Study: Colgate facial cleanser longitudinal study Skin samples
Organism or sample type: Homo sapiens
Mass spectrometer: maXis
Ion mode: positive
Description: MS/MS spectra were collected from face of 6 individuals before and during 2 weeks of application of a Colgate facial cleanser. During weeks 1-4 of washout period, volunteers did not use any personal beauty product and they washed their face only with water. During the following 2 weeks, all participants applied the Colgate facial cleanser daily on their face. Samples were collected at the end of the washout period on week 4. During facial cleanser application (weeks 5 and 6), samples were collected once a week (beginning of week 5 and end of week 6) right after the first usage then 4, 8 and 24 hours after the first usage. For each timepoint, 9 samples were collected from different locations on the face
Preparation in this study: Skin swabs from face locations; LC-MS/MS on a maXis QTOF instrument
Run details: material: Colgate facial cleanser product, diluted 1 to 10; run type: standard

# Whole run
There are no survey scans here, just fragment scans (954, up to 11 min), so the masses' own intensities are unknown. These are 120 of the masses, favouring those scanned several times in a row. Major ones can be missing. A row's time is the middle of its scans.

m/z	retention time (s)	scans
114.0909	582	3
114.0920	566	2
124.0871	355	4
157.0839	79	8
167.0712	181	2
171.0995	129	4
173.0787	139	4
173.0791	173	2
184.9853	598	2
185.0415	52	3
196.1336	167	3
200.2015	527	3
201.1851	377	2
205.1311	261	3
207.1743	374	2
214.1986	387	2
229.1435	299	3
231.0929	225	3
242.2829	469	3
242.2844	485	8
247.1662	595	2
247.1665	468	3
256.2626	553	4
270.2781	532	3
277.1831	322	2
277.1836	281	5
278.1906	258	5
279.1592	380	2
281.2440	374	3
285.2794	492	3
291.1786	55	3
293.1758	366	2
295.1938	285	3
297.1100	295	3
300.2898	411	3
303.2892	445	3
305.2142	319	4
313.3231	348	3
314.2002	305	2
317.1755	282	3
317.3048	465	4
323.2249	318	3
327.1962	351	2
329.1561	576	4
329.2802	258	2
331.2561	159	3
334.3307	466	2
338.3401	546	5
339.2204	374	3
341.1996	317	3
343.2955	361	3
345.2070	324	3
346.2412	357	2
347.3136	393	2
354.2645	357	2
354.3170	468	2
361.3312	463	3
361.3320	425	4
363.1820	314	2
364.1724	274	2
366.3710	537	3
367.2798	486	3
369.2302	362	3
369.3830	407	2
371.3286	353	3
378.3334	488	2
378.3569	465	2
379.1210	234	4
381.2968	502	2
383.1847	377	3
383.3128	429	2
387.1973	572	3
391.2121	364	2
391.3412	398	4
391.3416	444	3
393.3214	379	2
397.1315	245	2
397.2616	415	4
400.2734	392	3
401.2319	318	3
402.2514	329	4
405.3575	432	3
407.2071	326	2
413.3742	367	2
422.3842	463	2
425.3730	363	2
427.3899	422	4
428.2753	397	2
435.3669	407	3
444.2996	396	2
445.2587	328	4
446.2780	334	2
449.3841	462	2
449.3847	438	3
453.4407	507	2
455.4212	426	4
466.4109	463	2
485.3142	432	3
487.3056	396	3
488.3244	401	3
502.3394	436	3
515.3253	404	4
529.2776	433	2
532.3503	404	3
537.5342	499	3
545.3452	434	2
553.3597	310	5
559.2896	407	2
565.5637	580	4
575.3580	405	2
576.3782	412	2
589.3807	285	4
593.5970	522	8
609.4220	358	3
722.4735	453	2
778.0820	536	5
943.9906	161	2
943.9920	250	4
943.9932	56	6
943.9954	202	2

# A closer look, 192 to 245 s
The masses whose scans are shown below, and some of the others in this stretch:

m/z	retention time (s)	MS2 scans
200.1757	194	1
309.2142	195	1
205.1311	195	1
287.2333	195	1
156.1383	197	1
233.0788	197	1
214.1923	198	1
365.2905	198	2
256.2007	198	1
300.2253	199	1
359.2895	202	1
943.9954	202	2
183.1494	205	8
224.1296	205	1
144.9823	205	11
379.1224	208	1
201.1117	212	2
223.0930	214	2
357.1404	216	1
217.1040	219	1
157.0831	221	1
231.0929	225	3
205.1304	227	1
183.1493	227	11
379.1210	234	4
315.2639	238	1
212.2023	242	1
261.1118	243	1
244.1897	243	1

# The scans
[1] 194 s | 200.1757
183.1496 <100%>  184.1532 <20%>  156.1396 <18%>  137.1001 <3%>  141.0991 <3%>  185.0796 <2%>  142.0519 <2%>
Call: Tentative composition C10H22N3O+. Another ion of the same compound would help confirm this. (p = 0.83).
Peaks: 183.1496 C10H19N2O+ (NH3 lost)

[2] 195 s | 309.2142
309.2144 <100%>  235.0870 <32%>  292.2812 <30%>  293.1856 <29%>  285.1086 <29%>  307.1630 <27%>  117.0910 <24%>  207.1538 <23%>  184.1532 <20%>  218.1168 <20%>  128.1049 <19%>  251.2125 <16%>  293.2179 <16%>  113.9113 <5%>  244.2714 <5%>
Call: Tentative composition C15H30N2NaO3+. A better scan would help confirm this.

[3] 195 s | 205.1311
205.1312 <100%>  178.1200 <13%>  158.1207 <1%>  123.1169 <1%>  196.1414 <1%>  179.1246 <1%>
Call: The ion is C10H18N2NaO+. (p = 0.93).
Peaks: 123.1169 C9H15+ (CH3N2NaO lost) | 178.1200 C9H17NNaO+ (HCN lost) | 205.1312 C10H18N2NaO+ precursor

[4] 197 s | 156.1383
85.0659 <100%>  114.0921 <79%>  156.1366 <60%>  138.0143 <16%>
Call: C9H18NO+; most likely C9H17NO as [M+H]+. No structure assigned. (p = 0.94).
Peaks: 85.0659 C5H9O+ (C4H9N lost) | 114.0921 C6H12NO+ (C3H6 lost) | 156.1366 C9H18NO+ precursor

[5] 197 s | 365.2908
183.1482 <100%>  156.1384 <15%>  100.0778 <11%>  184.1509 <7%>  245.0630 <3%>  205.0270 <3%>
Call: The ion is C20H37N4O2+. (p = 0.97).
Peaks: 156.1384 C9H18NO+ | 183.1482 C10H19N2O+

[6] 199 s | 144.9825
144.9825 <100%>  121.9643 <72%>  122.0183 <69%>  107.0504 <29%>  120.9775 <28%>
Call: Tentative composition C5H2N2NaS+. Much of the strong signal is not assigned to this ion.

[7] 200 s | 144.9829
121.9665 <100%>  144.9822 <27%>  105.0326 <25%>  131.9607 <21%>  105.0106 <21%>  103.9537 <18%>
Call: Tentative composition C5H2N2NaS+. Much of the strong signal is not assigned to this ion.

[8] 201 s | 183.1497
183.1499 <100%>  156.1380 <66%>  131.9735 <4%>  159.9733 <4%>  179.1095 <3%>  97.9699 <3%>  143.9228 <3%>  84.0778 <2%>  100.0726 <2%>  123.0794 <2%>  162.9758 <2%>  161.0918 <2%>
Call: C10H19N2O+; most likely C10H18N2O as [M+H]+. No structure assigned. (p = 0.88).
Peaks: 156.1380 C9H18NO+ (HCN lost) | 183.1499 C10H19N2O+ precursor

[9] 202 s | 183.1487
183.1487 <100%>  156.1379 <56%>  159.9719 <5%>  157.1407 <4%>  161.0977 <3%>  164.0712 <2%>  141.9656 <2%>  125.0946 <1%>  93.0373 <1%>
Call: C10H19N2O+; most likely C10H18N2O as [M+H]+. No structure assigned. A better scan would help confirm this. (p = 0.75).
Peaks: 156.1379 C9H18NO+ (HCN lost) | 183.1487 C10H19N2O+ precursor

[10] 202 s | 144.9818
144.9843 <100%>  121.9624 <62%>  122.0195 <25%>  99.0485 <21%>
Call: Tentative composition C5H2N2NaS+. A better scan would help confirm this. Much of the strong signal is not assigned to this ion.

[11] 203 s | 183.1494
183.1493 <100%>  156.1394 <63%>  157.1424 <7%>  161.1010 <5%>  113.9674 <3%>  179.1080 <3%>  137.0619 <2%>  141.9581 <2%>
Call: The ion is C10H19N2O+. A better scan would help confirm this.

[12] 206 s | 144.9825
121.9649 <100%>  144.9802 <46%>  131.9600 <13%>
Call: Tentative composition C5H2N2NaS+. A better scan would help confirm this. Much of the strong signal is not assigned to this ion.

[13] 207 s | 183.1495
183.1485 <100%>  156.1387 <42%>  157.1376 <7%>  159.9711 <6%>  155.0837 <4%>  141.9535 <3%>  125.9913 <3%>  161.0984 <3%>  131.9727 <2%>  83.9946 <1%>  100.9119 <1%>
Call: C10H19N2O+; most likely C10H18N2O as [M+H]+. No structure assigned. A better scan would help confirm this. (p = 0.91).
Peaks: 156.1387 C9H18NO+ (HCN lost) | 183.1485 C10H19N2O+ precursor

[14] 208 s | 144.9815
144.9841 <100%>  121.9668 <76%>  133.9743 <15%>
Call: Tentative composition C5H2N2NaS+. A better scan would help confirm this.

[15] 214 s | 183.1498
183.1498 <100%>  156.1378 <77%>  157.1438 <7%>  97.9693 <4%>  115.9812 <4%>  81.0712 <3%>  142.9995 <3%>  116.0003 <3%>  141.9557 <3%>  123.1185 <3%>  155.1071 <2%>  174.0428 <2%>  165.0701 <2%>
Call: The ion is C10H19N2O+. A better scan would help confirm this. (p = 0.94).
Peaks: 156.1378 C9H18NO+ (HCN lost) | 183.1498 C10H19N2O+ precursor

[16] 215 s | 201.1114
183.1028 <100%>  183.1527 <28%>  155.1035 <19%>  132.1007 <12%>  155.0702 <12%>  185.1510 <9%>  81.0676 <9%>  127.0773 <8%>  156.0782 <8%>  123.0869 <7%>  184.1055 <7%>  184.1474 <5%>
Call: The ion is C10H17O4+.

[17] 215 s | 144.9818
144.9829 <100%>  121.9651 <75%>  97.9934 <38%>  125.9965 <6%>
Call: Tentative composition C5H2N2NaS+. A better scan would help confirm this.

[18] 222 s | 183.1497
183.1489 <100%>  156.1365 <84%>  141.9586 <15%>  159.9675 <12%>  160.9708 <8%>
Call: The ion is C10H19N2O+. A better scan would help confirm this. Much of the strong signal is not assigned to this ion.

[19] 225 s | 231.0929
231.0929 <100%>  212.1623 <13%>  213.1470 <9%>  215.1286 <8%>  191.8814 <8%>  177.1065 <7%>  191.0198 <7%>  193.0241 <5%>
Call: Tentative composition C13H15N2S+. A better scan would help confirm this.

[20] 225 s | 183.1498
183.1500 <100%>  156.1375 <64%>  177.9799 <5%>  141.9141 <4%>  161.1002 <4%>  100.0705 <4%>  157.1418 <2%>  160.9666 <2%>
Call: C10H19N2O+; most likely C10H18N2O as [M+H]+. No structure assigned. (p = 0.84).
Peaks: 156.1375 C9H18NO+ (HCN lost) | 183.1500 C10H19N2O+ precursor

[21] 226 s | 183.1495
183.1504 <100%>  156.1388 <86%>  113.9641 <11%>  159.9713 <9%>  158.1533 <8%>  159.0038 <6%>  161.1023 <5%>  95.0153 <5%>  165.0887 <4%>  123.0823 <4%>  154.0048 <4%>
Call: C10H19N2O+; most likely C10H18N2O as [M+H]+. No structure assigned. (p = 0.86).
Peaks: 156.1388 C9H18NO+ (HCN lost) | 183.1504 C10H19N2O+ precursor

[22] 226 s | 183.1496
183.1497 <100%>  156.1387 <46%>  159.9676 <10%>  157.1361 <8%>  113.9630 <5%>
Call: C10H19N2O+; most likely C10H18N2O as [M+H]+. No structure assigned. (p = 0.98).
Peaks: 156.1387 C9H18NO+ (HCN lost) | 183.1497 C10H19N2O+ precursor

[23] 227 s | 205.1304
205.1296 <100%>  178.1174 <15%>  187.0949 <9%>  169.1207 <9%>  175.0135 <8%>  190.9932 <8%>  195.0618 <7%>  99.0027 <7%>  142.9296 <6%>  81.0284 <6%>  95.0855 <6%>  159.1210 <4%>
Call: The ion is C10H18N2NaO+. Another ion of the same compound would help confirm this.

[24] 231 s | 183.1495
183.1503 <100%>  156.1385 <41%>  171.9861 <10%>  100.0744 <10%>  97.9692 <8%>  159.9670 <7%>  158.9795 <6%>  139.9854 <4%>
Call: C10H19N2O+; most likely C10H18N2O as [M+H]+. No structure assigned. (p = 0.91).
Peaks: 100.0744 C5H10NO+ (C5H9N lost) | 156.1385 C9H18NO+ (HCN lost) | 183.1503 C10H19N2O+ precursor

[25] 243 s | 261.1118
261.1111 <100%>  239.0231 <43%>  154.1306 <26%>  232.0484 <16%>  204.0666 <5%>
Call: Tentative composition C15H17O4+. A better scan would help confirm this.

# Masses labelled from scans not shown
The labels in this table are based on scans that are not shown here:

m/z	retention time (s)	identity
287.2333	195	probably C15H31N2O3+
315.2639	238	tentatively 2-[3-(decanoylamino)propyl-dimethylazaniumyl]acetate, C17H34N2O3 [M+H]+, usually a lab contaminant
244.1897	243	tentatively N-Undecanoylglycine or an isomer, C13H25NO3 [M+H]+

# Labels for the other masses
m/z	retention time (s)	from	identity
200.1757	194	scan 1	tentatively C10H22N3O+
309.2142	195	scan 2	tentatively C15H30N2NaO3+
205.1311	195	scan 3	C10H18N2NaO+
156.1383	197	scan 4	probably C9H17NO [M+H]+
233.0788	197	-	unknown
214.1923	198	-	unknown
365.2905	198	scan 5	C20H37N4O2+
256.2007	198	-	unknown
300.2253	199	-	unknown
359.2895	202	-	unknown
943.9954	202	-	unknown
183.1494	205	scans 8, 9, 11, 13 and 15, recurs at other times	probably C10H18N2O [M+H]+ (perhaps background, or a peak's tail)
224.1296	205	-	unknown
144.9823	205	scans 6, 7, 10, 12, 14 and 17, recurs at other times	tentatively C5H2N2NaS+ (the spectrum may be mixed) (perhaps background, or a peak's tail)
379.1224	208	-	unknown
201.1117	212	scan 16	probably C10H17O4+
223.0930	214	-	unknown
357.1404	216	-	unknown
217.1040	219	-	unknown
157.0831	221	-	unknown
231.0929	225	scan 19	tentatively C13H15N2S+
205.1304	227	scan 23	probably C10H18N2NaO+
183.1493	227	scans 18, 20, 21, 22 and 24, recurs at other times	probably C10H18N2O [M+H]+ (perhaps background, or a peak's tail)
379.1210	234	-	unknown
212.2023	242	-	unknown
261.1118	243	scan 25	tentatively C15H17O4+